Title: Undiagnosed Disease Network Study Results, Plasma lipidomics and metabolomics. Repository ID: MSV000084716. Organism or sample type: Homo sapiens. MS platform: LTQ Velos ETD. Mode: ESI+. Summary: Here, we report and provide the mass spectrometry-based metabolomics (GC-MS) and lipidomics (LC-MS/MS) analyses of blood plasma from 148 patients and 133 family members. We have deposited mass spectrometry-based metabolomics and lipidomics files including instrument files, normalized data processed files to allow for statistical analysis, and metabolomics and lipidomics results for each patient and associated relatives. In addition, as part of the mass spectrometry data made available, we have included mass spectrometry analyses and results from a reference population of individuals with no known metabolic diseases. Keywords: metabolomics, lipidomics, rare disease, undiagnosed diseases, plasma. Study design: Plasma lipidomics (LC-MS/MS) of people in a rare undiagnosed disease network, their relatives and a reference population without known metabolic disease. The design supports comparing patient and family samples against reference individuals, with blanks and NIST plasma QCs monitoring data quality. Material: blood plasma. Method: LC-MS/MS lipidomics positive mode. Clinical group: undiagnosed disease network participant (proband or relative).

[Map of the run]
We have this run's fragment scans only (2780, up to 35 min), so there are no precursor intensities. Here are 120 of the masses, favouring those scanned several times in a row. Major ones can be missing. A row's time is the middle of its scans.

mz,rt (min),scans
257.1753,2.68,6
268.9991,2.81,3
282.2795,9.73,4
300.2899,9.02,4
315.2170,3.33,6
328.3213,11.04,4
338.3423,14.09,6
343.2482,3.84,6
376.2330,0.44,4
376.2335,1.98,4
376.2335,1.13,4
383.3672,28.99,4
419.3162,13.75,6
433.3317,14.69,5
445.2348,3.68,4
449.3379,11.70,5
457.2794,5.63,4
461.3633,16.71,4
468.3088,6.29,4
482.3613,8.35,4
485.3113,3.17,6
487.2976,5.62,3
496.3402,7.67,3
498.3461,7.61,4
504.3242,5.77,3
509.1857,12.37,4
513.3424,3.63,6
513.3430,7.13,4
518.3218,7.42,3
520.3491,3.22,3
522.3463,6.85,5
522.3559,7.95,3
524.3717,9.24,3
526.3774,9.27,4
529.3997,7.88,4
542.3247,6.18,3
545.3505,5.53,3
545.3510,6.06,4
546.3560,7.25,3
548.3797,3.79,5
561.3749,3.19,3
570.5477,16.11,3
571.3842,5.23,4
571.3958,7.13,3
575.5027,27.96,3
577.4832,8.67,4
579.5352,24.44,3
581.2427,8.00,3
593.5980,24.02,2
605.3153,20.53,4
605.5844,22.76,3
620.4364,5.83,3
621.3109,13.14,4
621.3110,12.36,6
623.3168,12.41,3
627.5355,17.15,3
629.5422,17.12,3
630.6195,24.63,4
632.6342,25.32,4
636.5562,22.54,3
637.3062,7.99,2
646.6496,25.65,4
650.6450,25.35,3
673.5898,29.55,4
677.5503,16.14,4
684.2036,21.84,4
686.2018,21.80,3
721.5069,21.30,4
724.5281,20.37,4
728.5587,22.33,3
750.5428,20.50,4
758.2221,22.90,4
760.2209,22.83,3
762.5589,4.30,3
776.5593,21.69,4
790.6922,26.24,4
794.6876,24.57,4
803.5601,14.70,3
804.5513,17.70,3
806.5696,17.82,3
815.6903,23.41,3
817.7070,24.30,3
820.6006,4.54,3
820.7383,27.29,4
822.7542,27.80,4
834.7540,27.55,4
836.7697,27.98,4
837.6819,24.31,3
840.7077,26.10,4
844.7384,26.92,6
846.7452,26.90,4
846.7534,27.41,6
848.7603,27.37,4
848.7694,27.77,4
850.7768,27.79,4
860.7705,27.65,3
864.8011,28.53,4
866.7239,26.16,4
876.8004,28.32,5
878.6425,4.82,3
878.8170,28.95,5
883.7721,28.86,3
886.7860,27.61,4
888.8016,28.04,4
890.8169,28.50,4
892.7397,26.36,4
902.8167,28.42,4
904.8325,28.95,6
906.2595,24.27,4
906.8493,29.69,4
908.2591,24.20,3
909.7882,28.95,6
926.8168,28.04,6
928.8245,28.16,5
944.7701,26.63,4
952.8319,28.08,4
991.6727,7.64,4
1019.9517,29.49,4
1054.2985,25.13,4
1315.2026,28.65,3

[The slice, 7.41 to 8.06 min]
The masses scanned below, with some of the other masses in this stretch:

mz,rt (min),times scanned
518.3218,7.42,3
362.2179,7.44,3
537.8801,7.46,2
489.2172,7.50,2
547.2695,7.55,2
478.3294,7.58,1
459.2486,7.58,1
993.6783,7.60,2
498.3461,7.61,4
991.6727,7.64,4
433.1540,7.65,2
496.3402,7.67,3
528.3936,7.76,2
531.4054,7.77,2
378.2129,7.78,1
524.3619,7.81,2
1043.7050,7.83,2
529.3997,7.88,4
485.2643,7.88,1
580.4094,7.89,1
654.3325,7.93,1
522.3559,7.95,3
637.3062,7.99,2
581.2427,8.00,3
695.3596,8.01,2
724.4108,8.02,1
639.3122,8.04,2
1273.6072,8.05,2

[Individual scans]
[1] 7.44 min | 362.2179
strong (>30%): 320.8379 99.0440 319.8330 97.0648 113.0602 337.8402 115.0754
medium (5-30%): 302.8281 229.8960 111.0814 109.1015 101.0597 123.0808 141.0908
C17H32NO7+; most likely C17H28O7 as [M+NH4]+. No structure assigned. This scan alone may not settle the call. Confidence 0.75.
Assigned peaks: 97.0648 C6H9O+; 99.0440 C5H7O2+; 101.0597 C5H9O2+; 109.1015 C8H13+; 111.0814 C7H11O+; 113.0602 C6H9O2+; 115.0754 C6H11O2+; 123.0808 C8H11O+; 141.0908 C8H13O2+

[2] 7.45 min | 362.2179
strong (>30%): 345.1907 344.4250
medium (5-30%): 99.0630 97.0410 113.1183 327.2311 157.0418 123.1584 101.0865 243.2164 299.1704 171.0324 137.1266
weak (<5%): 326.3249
The ion is C17H32NO7+. This scan alone may not settle the call.

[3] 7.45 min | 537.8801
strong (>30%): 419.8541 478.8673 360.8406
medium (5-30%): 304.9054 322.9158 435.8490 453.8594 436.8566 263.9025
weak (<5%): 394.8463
Likely inorganic or metal-containing ion. Confidence 0.80.

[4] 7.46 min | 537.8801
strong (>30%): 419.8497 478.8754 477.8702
Likely inorganic or metal-containing ion. Confidence 0.65.

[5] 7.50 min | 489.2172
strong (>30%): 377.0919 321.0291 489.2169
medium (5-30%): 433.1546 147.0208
Losses from the precursor: C4H8 to 433.1546. Tentative formulas, best first: C23H39O7P2+ 0.32. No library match.

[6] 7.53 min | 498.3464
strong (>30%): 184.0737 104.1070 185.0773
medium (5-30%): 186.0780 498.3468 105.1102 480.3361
The ion is C24H51NO7P+. Confidence 0.94. Likely class: Glycerophospholipids. The selected precursor is its M+2 isotope peak.

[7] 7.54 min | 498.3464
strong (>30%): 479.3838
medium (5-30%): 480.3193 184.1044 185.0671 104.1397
The ion is C24H51NO7P+. The selected precursor is its M+2 isotope peak.

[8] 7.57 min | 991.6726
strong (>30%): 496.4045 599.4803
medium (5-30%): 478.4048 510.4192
The ion is C48H101N2O14P2+. This scan alone may not settle the call. Confidence 0.96.
Assigned peaks: 510.4192 C27H62NO3P2+; 599.4803 C35H68O5P+

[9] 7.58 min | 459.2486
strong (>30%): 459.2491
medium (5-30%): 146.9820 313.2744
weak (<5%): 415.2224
Tentatively C=COP(=O)(O)OCC(O)COC(=O)CCCCCCCCCCCCCCC or a related isomer (C21H41O7P, [M+Na]+). Confidence 0.51. Likely class: Glycerophospholipids.
Possible structures for C21H41O7P [M+Na]+ (probability): C=COP(=O)(O)OCC(O)COC(=O)CCCCCCCCCCCCCCC 0.25; CCCCCCCCCCCCCCCC(=O)OCC(O)COP1(=O)OCCO1 (in silico) 0.10; none of these 0.65
Assigned peaks: 146.9820 C2H5NaO4P+; 313.2744 C19H37O3+; 415.2224 C19H37NaO6P+ (C2H4O lost); 459.2491 C21H41NaO7P+ (precursor)

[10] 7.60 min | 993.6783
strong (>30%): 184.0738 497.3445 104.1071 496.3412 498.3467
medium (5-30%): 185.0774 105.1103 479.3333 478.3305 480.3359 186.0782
Best ion formula, uncertain: C48H101N2O14P2+. The selected precursor is its M+2 isotope peak. Confidence 0.86.

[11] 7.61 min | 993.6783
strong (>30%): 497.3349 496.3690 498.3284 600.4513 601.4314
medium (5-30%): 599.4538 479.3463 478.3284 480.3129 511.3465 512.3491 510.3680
Best ion formula, uncertain: C48H101N2O14P2+. The selected precursor is its M+2 isotope peak. Confidence 0.85.

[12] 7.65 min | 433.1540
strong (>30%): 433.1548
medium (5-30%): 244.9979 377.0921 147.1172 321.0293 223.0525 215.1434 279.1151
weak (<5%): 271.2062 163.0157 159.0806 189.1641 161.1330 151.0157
Losses from the precursor: C4H8 to 377.0921. By mass alone: 161.1330 C12H17+, 147.1172 C11H15+. Tentative formulas, best first: C24H27NaO4P+ 0.12. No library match.

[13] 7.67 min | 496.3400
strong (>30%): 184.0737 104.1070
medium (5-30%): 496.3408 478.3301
Lipid: LPC 16:0 (C24H50NO7P, [M+H]+).
Assigned peaks: 104.1070 C5H14NO+; 184.0737 C5H15NO4P+; 478.3301 C24H49NO6P+ (H2O lost); 496.3408 C24H51NO7P+ (precursor)

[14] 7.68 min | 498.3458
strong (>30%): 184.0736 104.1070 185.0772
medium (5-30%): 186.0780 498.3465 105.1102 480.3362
Best ion formula, uncertain: C24H51NO7P+. The selected precursor is its M+2 isotope peak. Confidence 0.83.

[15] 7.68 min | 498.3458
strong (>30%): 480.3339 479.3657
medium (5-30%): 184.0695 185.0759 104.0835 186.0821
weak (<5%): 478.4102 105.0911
Best ion formula, uncertain: C27H48NO7+. This scan alone may not settle the call. Confidence 0.65.
Assigned peaks: 105.0911 C5H13O2+; 480.3339 C27H46NO6+ (H2O lost)

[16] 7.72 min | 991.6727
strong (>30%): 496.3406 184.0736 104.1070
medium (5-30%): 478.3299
Comes out with scan 13, and the two masses fit one molecule, C24H50NO7P, as [M+H]+ there and [2M+H]+ here. The ion is then C48H101N2O14P2+.
Assigned peaks: 104.1070 C5H14NO+; 184.0736 C5H15NO4P+

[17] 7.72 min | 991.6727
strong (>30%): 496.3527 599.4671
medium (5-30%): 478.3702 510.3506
Comes out with scan 13, and the two masses fit one molecule, C24H50NO7P, as [M+H]+ there and [2M+H]+ here. That would make the ion C48H101N2O14P2+.

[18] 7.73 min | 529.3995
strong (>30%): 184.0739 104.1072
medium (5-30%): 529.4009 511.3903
Losses from the precursor: H2O to 511.3903. By mass alone: 104.1072 C5H14NO+. Possible markers: 104.1072 (choline). Formula: undetermined. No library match.

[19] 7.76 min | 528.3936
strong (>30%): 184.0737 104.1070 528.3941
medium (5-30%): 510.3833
Losses from the precursor: H2O to 510.3833. By mass alone: 104.1070 C5H14NO+. Possible markers: 104.1070 (choline). Formula: undetermined. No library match.

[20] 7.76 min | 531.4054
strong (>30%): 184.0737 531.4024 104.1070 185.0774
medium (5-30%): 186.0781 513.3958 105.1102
Losses from the precursor: H2O to 513.3958. By mass alone: 104.1070 C5H14NO+. Possible markers: 104.1070 (choline). Formula: undetermined. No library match.

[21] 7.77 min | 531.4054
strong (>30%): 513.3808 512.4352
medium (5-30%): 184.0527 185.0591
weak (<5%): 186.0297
Best ion formula, uncertain: C33H55O5+. This scan alone may not settle the call. Much of the strong signal is not assigned to this ion.

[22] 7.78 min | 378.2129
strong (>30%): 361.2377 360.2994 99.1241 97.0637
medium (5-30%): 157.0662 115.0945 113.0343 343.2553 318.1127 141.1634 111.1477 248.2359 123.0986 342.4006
By mass alone: 141.1634 C10H21+, 113.0343 C4H5N2O2+. Formula: undetermined. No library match.

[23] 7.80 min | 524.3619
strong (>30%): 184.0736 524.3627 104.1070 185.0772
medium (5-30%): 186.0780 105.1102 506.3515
The ion is C26H53NO7P+. Confidence 0.96. Likely class: Glycerophospholipids. The selected precursor is its M+2 isotope peak.

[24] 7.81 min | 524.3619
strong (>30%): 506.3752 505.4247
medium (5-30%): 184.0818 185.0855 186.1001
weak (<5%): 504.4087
The ion is C26H53NO7P+. The selected precursor is its M+2 isotope peak.

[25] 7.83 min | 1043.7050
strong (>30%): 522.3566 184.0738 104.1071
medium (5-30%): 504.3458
The ion is C52H105N2O14P2+. Confidence 0.99. Likely class: Glycerophospholipids.
Assigned peaks: 104.1071 C5H14NO+; 184.0738 C5H15NO4P+

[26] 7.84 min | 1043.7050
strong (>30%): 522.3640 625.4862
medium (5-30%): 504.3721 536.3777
Best ion formula, uncertain: C52H105N2O14P2+. This scan alone may not settle the call. Much of the strong signal is not assigned to this ion.

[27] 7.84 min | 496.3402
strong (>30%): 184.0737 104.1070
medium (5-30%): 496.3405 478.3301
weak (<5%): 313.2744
LPC 16:0, C24H50NO7P, [M+H]+; lysophosphatidylcholine by its class-specific fragments. The spectrum gives chain length, not branching or attachment site.
Assigned peaks: 104.1070 C5H14NO+; 184.0737 C5H15NO4P+; 313.2744 C19H37O3+; 478.3301 C24H49NO6P+ (H2O lost); 496.3405 C24H51NO7P+ (precursor)

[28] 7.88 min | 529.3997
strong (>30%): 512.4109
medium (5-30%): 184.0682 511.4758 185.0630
Best ion formula, uncertain: C32H53N2O4+. This scan alone may not settle the call. Much of the strong signal is not assigned to this ion.

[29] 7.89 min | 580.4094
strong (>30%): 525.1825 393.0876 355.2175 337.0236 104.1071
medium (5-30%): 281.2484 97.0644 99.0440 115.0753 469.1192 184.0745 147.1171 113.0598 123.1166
Best ion formula, uncertain: C28H59N3O7P+. This scan alone may not settle the call.

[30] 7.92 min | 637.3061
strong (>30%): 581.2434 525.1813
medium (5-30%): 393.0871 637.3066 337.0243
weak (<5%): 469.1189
Best ion formula, uncertain: C33H51O8P2+. Another ion of the same compound would help confirm this. Confidence 0.73.
Assigned peaks: 337.0243 C11H15O8P2+; 393.0871 C15H23O8P2+; 469.1189 C21H27O8P2+; 525.1813 C25H35O8P2+; 581.2434 C29H43O8P2+ (C4H8 lost); 637.3066 C33H51O8P2+ (precursor)

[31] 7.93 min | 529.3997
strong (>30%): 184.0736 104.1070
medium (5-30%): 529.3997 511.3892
Losses from the precursor: H2O to 511.3892. By mass alone: 104.1070 C5H14NO+. Possible markers: 104.1070 (choline). Tentative formulas, best first: C25H58N2O7P+ 0.19. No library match.

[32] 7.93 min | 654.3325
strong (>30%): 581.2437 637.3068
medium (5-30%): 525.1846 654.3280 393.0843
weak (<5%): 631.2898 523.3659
Best ion formula, uncertain: C33H54NO8P2+. Confidence 0.58.
Possible structures for C33H50O8P2 [M+NH4]+ (probability): CC(C)(C)c1ccc(OP2(=O)OCC3(CO2)COP(=O)(Oc2ccc(C(C)(C)C)cc2C(C)(C)C)OC3)c(C(C)(C)C)c1 0.33; none of these 0.67
Assigned peaks: 581.2437 C29H43O8P2+ (C4H11N lost); 637.3068 C33H51O8P2+ (NH3 lost); 654.3280 C33H54NO8P2+ (precursor)

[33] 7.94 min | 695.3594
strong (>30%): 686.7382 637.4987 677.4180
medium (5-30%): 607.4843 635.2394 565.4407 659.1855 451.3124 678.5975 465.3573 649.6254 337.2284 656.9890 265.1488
Best ion formula, uncertain: C35H57N2O8P2+. Another ion of the same compound would help confirm this.

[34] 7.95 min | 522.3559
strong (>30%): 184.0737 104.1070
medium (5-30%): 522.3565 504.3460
LPC 18:1, C26H52NO7P, [M+H]+; lysophosphatidylcholine by its class-specific fragments.
Assigned peaks: 104.1070 C5H14NO+; 184.0737 C5H15NO4P+; 504.3460 C26H51NO6P+ (H2O lost); 522.3565 C26H53NO7P+ (precursor)

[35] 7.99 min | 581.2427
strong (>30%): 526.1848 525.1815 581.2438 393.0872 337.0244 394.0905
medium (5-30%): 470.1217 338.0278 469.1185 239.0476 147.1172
Losses from the precursor: C4H8 to 525.1815. By mass alone: 147.1172 C11H15+. Formula: undetermined. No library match.

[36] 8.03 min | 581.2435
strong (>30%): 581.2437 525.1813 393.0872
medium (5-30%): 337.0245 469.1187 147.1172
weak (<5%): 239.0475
Losses from the precursor: C4H8 to 525.1813. By mass alone: 147.1172 C11H15+. Formula: undetermined. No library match.

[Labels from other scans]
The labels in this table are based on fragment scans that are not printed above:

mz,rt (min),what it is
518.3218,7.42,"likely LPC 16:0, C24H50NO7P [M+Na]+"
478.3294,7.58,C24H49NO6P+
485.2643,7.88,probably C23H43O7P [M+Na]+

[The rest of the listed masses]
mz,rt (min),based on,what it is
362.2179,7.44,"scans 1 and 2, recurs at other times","probably C17H28O7 [M+NH4]+ (perhaps background, or a peak's tail)"
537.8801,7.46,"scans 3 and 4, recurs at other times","probably an inorganic or metal-containing ion (perhaps background, or a peak's tail)"
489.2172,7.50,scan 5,not assigned
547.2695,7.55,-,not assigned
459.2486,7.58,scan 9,"tentatively C=COP(=O)(O)OCC(O)COC(=O)CCCCCCCCCCCCCCC or an isomer, C21H41O7P [M+Na]+"
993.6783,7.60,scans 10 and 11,perhaps an isotope peak of C48H101N2O14P2+
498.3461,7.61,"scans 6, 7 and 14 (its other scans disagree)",perhaps an isotope peak of C24H51NO7P+
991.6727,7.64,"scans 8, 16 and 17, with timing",probably [2M+H]+ of the molecule that gives 496.3402 (LPC 16:0)
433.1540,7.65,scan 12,not assigned
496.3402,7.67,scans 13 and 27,"LPC 16:0, C24H50NO7P [M+H]+"
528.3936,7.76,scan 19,not assigned
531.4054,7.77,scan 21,tentatively C33H55O5+ (the spectrum may be mixed)
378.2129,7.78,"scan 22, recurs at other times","not assigned (perhaps background, or a peak's tail)"
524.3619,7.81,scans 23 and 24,perhaps an isotope peak of C26H53NO7P+
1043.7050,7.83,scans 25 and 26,C52H105N2O14P2+
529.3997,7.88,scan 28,tentatively C32H53N2O4+ (the spectrum may be mixed)
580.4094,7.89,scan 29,tentatively C28H59N3O7P+
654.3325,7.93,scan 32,tentatively C33H54NO8P2+
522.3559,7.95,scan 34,"LPC 18:1, C26H52NO7P [M+H]+"
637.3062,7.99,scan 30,tentatively C33H51O8P2+
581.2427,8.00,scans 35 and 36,not assigned
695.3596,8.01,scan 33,tentatively C35H57N2O8P2+
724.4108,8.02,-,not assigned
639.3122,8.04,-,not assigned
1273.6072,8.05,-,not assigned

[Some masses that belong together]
- At 7.67 min, 2 masses probably come from one molecule, LPC 16:0 (C24H50NO7P): 496.3402 [M+H]+ and 991.6727 [2M+H]+.